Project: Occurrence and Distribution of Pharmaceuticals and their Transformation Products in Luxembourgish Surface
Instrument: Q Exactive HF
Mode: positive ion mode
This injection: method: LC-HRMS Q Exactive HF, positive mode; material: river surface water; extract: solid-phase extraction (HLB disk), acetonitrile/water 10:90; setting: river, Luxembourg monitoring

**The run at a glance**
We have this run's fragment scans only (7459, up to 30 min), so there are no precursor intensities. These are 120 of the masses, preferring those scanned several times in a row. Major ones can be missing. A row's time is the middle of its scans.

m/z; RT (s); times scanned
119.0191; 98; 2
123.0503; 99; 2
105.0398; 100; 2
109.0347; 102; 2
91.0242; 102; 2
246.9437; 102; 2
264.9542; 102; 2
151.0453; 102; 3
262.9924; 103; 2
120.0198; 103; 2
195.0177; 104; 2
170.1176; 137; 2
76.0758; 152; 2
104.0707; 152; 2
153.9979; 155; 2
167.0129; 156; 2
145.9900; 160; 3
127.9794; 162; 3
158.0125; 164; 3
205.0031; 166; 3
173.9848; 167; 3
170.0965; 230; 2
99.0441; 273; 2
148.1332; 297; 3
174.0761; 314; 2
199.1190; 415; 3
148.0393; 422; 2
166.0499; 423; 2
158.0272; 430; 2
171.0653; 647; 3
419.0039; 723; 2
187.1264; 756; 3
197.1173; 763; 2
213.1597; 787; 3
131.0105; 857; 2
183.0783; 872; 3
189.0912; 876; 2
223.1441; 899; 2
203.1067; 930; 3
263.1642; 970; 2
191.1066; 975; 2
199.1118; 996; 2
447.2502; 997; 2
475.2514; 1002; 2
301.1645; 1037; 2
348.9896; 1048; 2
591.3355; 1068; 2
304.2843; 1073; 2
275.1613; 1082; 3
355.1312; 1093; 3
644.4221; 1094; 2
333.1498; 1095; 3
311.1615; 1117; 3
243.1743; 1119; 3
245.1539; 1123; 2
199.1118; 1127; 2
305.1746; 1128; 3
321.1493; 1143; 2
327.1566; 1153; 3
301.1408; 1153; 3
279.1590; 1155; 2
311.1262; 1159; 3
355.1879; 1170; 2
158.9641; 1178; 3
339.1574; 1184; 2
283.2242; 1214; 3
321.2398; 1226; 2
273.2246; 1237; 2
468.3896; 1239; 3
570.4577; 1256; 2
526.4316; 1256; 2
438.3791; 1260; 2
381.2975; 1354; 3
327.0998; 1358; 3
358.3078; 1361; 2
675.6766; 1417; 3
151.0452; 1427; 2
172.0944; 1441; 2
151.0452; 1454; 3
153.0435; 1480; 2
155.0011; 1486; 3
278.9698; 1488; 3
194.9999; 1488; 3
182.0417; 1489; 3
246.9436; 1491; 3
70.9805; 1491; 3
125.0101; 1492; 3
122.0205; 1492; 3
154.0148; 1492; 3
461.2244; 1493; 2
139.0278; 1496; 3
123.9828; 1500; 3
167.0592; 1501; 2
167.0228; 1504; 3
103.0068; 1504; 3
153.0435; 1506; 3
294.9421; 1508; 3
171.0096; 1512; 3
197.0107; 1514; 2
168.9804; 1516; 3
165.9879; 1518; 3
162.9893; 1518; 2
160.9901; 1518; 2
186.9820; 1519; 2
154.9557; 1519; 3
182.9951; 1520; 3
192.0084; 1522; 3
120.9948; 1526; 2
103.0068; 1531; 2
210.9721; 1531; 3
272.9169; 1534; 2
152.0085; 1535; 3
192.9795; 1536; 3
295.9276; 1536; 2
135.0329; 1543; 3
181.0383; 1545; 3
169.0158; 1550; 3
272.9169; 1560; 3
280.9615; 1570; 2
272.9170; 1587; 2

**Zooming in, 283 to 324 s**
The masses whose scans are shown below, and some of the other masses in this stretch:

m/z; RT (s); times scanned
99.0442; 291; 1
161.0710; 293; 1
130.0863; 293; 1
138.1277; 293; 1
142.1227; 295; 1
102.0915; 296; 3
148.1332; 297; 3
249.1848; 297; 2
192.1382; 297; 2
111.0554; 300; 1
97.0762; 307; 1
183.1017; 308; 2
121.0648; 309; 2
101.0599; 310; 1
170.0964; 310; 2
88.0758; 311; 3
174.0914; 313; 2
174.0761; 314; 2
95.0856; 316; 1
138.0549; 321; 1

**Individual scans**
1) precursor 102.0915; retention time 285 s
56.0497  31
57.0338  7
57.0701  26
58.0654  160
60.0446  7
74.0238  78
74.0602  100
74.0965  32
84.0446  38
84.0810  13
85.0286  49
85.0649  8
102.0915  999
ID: Composition C5H12NO+; not identified further. Confidence 1.00.
Peaks:
- m/z 56.0497 C3H6N+ (loss of C2H6O)
- m/z 57.0338 C3H5O+ (loss of C2H7N)
- m/z 57.0701 C4H9+ (loss of CH3NO)
- m/z 58.0654 C3H8N+ (loss of C2H4O)
- m/z 60.0446 C2H6NO+ (loss of C3H6)
- m/z 74.0602 C3H8NO+ (loss of C2H4)
- m/z 74.0965 C4H12N+ (loss of CO)
- m/z 84.0810 C5H10N+ (loss of H2O)
- m/z 85.0649 C5H9O+ (loss of NH3)
- m/z 102.0915 C5H12NO+ precursor

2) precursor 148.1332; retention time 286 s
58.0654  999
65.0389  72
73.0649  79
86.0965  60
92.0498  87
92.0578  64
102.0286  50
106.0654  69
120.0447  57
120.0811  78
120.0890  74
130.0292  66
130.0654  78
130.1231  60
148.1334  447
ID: Ion C7H18NO2+, likely [M+H]+ of C7H17NO2; structure open. Confidence 0.87.
Peaks:
- m/z 58.0654 C3H8N+ (loss of C4H10O2)
- m/z 65.0389 C5H5+
- m/z 73.0649 C4H9O+ (loss of C3H9NO)
- m/z 86.0965 C5H12N+ (loss of C2H6O2)
- m/z 130.1231 C7H16NO+ (loss of H2O)
- m/z 148.1334 C7H18NO2+ precursor
Chance of each structure for C7H17NO2 [M+H]+:
- 0.10 3-(3-hydroxypropylamino)butan-2-ol, CC(O)C(C)NCCCO
- 0.90 other

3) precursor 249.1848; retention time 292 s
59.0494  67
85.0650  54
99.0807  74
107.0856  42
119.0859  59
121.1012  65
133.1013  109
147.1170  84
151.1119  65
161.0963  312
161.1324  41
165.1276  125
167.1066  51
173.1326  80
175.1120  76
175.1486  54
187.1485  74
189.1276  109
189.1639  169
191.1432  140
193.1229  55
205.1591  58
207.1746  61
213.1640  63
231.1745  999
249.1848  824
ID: Ion C16H25O2+, likely [M+H]+ of C16H24O2; structure open. Confidence 0.80.
Peaks:
- m/z 59.0494 C3H7O+
- m/z 85.0650 C5H9O+
- m/z 99.0807 C6H11O+
- m/z 107.0856 C8H11+
- m/z 119.0859 C9H11+
- m/z 121.1012 C9H13+
- m/z 133.1013 C10H13+
- m/z 147.1170 C11H15+
- m/z 151.1119 C10H15O+ (loss of C6H10O)
- m/z 161.0963 C11H13O+ (loss of C5H12O)
- m/z 161.1324 C12H17+ (loss of C4H8O2)
- m/z 165.1276 C11H17O+ (loss of C5H8O)
- m/z 167.1066 C10H15O2+ (loss of C6H10)
- m/z 173.1326 C13H17+ (loss of C3H8O2)
- m/z 175.1120 C12H15O+ (loss of C4H10O)
- m/z 175.1486 C13H19+ (loss of C3H6O2)
- m/z 187.1485 C14H19+ (loss of C2H6O2)
- m/z 189.1276 C13H17O+ (loss of C3H8O)
- m/z 189.1639 C14H21+ (loss of C2H4O2)
- m/z 191.1432 C13H19O+ (loss of C3H6O)
- m/z 193.1229 C12H17O2+ (loss of C4H8)
- m/z 205.1591 C14H21O+ (loss of C2H4O)
- m/z 207.1746 C14H23O+ (loss of C2H2O)
- m/z 213.1640 C16H21+ (loss of 2 H2O)
- m/z 231.1745 C16H23O+ (loss of H2O)
- m/z 249.1848 C16H25O2+ precursor

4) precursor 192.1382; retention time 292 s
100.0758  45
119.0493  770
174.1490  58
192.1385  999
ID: Composition C12H18NO+; not identified further. Confidence 1.00. Class: Benzene and substituted derivatives.
Peaks:
- m/z 100.0758 C5H10NO+ (loss of C7H8)
- m/z 119.0493 C8H7O+ (loss of C4H11N)
- m/z 192.1385 C12H18NO+ precursor

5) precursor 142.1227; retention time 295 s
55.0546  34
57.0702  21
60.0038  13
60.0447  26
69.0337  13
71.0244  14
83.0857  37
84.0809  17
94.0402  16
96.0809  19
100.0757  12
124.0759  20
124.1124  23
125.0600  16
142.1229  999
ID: Composition C8H16NO+; not identified further. Confidence 0.99.
Peaks:
- m/z 55.0546 C4H7+ (loss of C4H9NO)
- m/z 57.0702 C4H9+ (loss of C4H7NO)
- m/z 60.0447 C2H6NO+ (loss of C6H10)
- m/z 69.0337 C4H5O+ (loss of C4H11N)
- m/z 83.0857 C6H11+ (loss of C2H5NO)
- m/z 84.0809 C5H10N+ (loss of C3H6O)
- m/z 96.0809 C6H10N+ (loss of C2H6O)
- m/z 100.0757 C5H10NO+ (loss of C3H6)
- m/z 124.1124 C8H14N+ (loss of H2O)
- m/z 142.1229 C8H16NO+ precursor

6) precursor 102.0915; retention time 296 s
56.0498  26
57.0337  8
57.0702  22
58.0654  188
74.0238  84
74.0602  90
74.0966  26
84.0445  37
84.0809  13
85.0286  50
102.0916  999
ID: Composition C5H12NO+; not identified further. Confidence 1.00.
Peaks:
- m/z 56.0498 C3H6N+ (loss of C2H6O)
- m/z 57.0337 C3H5O+ (loss of C2H7N)
- m/z 57.0702 C4H9+ (loss of CH3NO)
- m/z 58.0654 C3H8N+ (loss of C2H4O)
- m/z 74.0602 C3H8NO+ (loss of C2H4)
- m/z 74.0966 C4H12N+ (loss of CO)
- m/z 84.0809 C5H10N+ (loss of H2O)
- m/z 102.0916 C5H12NO+ precursor

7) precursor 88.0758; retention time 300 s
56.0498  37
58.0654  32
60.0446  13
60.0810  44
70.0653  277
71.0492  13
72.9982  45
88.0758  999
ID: Ion C4H10NO+, likely [M+H]+ of C4H9NO; structure open. Confidence 0.92.
Peaks:
- m/z 56.0498 C3H6N+ (loss of CH4O)
- m/z 58.0654 C3H8N+ (loss of CH2O)
- m/z 60.0446 C2H6NO+ (loss of C2H4)
- m/z 60.0810 C3H10N+ (loss of CO)
- m/z 70.0653 C4H8N+ (loss of H2O)
- m/z 71.0492 C4H7O+ (loss of NH3)
- m/z 88.0758 C4H10NO+ precursor
Chance of each structure for C4H9NO [M+H]+:
- 0.07 3-iminobutan-2-ol, CC(=N)C(C)O
- 0.07 4-iminobutan-2-ol, CC(O)CC=N
- 0.05 4-iminobutan-1-ol, N=CCCCO
- 0.81 other

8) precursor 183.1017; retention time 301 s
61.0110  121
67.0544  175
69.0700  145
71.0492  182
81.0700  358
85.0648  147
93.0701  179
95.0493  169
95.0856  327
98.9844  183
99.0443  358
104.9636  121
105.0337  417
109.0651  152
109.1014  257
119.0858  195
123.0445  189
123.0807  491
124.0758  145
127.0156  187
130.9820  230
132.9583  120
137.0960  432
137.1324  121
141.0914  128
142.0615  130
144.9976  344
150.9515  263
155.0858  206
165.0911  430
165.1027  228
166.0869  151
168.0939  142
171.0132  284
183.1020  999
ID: Composition C10H15O3+; not identified further. Confidence 1.00.
Peaks:
- m/z 67.0544 C5H7+
- m/z 69.0700 C5H9+
- m/z 71.0492 C4H7O+
- m/z 81.0700 C6H9+
- m/z 85.0648 C5H9O+ (loss of C5H6O2)
- m/z 93.0701 C7H9+ (loss of C3H6O3)
- m/z 95.0493 C6H7O+ (loss of C4H8O2)
- m/z 95.0856 C7H11+ (loss of C3H4O3)
- m/z 99.0443 C5H7O2+ (loss of C5H8O)
- m/z 105.0337 C7H5O+
- m/z 109.0651 C7H9O+ (loss of C3H6O2)
- m/z 109.1014 C8H13+ (loss of C2H2O3)
- m/z 119.0858 C9H11+ (loss of CH2O2 + H2O)
- m/z 123.0445 C7H7O2+ (loss of C3H8O)
- m/z 123.0807 C8H11O+ (loss of C2H4O2)
- m/z 137.0960 C9H13O+ (loss of CH2O2)
- m/z 141.0914 C8H13O2+ (loss of C2H2O)
- m/z 165.0911 C10H13O2+ (loss of H2O)
- m/z 183.1020 C10H15O3+ precursor
Chance of each structure for C10H14O3 [M+H]+:
- 0.19 7,7-dimethyl-2-oxobicyclo[2.2.1]heptane-1-carboxylic acid, CC1(C)C2CCC1(C(=O)O)C(=O)C2
- 0.04 2-(2,5,5-trimethyl-4-oxocyclopent-2-en-1-yl)acetic acid, CC1=CC(=O)C(C)(C)C1CC(=O)O
- 0.77 other

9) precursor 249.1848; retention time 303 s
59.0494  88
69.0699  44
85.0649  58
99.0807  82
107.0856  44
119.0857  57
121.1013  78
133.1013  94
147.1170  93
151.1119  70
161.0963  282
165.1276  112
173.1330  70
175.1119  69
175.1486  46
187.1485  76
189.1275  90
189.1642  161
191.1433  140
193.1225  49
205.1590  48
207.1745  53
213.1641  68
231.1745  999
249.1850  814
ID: Ion C16H25O2+, likely [M+H]+ of C16H24O2; structure open. Confidence 0.80.
Peaks:
- m/z 59.0494 C3H7O+
- m/z 69.0699 C5H9+
- m/z 85.0649 C5H9O+
- m/z 99.0807 C6H11O+
- m/z 107.0856 C8H11+
- m/z 119.0857 C9H11+
- m/z 121.1013 C9H13+
- m/z 133.1013 C10H13+
- m/z 147.1170 C11H15+
- m/z 151.1119 C10H15O+ (loss of C6H10O)
- m/z 161.0963 C11H13O+ (loss of C5H12O)
- m/z 165.1276 C11H17O+ (loss of C5H8O)
- m/z 173.1330 C13H17+ (loss of C3H8O2)
- m/z 175.1119 C12H15O+ (loss of C4H10O)
- m/z 175.1486 C13H19+ (loss of C3H6O2)
- m/z 187.1485 C14H19+ (loss of C2H6O2)
- m/z 189.1275 C13H17O+ (loss of C3H8O)
- m/z 189.1642 C14H21+ (loss of C2H4O2)
- m/z 191.1433 C13H19O+ (loss of C3H6O)
- m/z 193.1225 C12H17O2+ (loss of C4H8)
- m/z 205.1590 C14H21O+ (loss of C2H4O)
- m/z 207.1745 C14H23O+ (loss of C2H2O)
- m/z 213.1641 C16H21+ (loss of 2 H2O)
- m/z 231.1745 C16H23O+ (loss of H2O)
- m/z 249.1850 C16H25O2+ precursor

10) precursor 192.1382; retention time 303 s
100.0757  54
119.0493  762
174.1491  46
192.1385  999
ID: Composition C12H18NO+; not identified further. Confidence 1.00. Class: Benzene and substituted derivatives.
Peaks:
- m/z 100.0757 C5H10NO+ (loss of C7H8)
- m/z 119.0493 C8H7O+ (loss of C4H11N)
- m/z 192.1385 C12H18NO+ precursor

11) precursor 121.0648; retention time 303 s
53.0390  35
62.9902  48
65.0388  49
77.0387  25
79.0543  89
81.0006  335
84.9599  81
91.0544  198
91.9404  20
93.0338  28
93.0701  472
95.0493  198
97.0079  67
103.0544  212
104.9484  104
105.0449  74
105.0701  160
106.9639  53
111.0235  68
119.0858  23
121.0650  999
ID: Composition C8H9O+; not identified further. Confidence 1.00.
Peaks:
- m/z 53.0390 C4H5+ (loss of C4H4O)
- m/z 65.0388 C5H5+ (loss of C3H4O)
- m/z 77.0387 C6H5+ (loss of C2H4O)
- m/z 79.0543 C6H7+ (loss of C2H2O)
- m/z 91.0544 C7H7+ (loss of CH2O)
- m/z 93.0338 C6H5O+ (loss of C2H4)
- m/z 93.0701 C7H9+ (loss of CO)
- m/z 95.0493 C6H7O+ (loss of C2H2)
- m/z 103.0544 C8H7+ (loss of H2O)
- m/z 121.0650 C8H9O+ precursor

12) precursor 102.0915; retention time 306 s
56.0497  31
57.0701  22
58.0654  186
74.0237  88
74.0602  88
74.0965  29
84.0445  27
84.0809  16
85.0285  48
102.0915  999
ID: Composition C5H12NO+; not identified further. Confidence 1.00.
Peaks:
- m/z 56.0497 C3H6N+ (loss of C2H6O)
- m/z 57.0701 C4H9+ (loss of CH3NO)
- m/z 58.0654 C3H8N+ (loss of C2H4O)
- m/z 74.0602 C3H8NO+ (loss of C2H4)
- m/z 74.0965 C4H12N+ (loss of CO)
- m/z 84.0809 C5H10N+ (loss of H2O)
- m/z 102.0915 C5H12NO+ precursor

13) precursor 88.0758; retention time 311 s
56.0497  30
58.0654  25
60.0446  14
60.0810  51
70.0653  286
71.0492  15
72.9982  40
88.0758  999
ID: Composition C4H10NO+; not identified further. Confidence 1.00.
Peaks:
- m/z 56.0497 C3H6N+ (loss of CH4O)
- m/z 58.0654 C3H8N+ (loss of CH2O)
- m/z 60.0446 C2H6NO+ (loss of C2H4)
- m/z 60.0810 C3H10N+ (loss of CO)
- m/z 70.0653 C4H8N+ (loss of H2O)
- m/z 71.0492 C4H7O+ (loss of NH3)
- m/z 88.0758 C4H10NO+ precursor

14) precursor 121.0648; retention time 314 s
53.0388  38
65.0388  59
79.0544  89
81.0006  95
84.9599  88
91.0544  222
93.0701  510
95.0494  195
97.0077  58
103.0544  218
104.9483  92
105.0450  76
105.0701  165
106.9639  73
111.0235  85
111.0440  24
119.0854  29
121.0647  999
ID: Composition C8H9O+; not identified further. Confidence 1.00. Class: Benzene and substituted derivatives.
Peaks:
- m/z 53.0388 C4H5+ (loss of C4H4O)
- m/z 65.0388 C5H5+ (loss of C3H4O)
- m/z 79.0544 C6H7+ (loss of C2H2O)
- m/z 91.0544 C7H7+ (loss of CH2O)
- m/z 93.0701 C7H9+ (loss of CO)
- m/z 95.0494 C6H7O+ (loss of C2H2)
- m/z 103.0544 C8H7+ (loss of H2O)
- m/z 121.0647 C8H9O+ precursor

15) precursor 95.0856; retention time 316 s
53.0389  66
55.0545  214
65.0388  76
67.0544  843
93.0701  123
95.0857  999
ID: Composition C7H11+; not identified further. Confidence 1.00.
Peaks:
- m/z 53.0389 C4H5+ (loss of C3H6)
- m/z 55.0545 C4H7+ (loss of C3H4)
- m/z 65.0388 C5H5+ (loss of C2H6)
- m/z 67.0544 C5H7+ (loss of C2H4)
- m/z 95.0857 C7H11+ precursor
Chance of each structure for C7H12O [M+H-H2O]+:
- 0.11 2E,4Z-Heptadien-1-ol, CCC=CC=CCO
- 0.89 other

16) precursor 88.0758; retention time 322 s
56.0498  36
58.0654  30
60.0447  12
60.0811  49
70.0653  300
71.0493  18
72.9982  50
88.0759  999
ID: Ion C4H10NO+, likely [M+H]+ of C4H9NO; structure open. Confidence 0.92.
Peaks:
- m/z 56.0498 C3H6N+ (loss of CH4O)
- m/z 58.0654 C3H8N+ (loss of CH2O)
- m/z 60.0447 C2H6NO+ (loss of C2H4)
- m/z 60.0811 C3H10N+ (loss of CO)
- m/z 70.0653 C4H8N+ (loss of H2O)
- m/z 71.0493 C4H7O+ (loss of NH3)
- m/z 88.0759 C4H10NO+ precursor
Chance of each structure for C4H9NO [M+H]+:
- 0.07 3-iminobutan-2-ol, CC(=N)C(C)O
- 0.07 4-iminobutan-2-ol, CC(O)CC=N
- 0.05 4-iminobutan-1-ol, N=CCCCO
- 0.81 other

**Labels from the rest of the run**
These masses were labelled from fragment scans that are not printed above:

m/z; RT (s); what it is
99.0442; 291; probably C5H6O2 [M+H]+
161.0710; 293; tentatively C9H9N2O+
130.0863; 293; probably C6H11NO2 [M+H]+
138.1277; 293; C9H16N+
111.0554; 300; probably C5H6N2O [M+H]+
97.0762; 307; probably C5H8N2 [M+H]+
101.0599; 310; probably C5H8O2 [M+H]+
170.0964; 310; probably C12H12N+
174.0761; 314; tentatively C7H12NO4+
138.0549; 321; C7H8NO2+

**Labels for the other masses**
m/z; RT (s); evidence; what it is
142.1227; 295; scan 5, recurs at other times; C8H16NO+ (perhaps background, or a peak's tail)
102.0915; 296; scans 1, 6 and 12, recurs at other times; C5H12NO+ (perhaps background, or a peak's tail)
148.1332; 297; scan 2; probably C7H17NO2 [M+H]+
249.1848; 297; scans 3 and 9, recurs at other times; probably C16H24O2 [M+H]+ (perhaps background, or a peak's tail)
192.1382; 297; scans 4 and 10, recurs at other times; C12H18NO+ (perhaps background, or a peak's tail)
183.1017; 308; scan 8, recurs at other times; C10H15O3+ (perhaps background, or a peak's tail)
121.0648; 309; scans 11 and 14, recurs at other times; C8H9O+ (perhaps background, or a peak's tail)
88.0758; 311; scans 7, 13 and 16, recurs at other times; probably C4H9NO [M+H]+ (perhaps background, or a peak's tail)
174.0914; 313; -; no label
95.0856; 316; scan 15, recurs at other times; C7H11+ (perhaps background, or a peak's tail)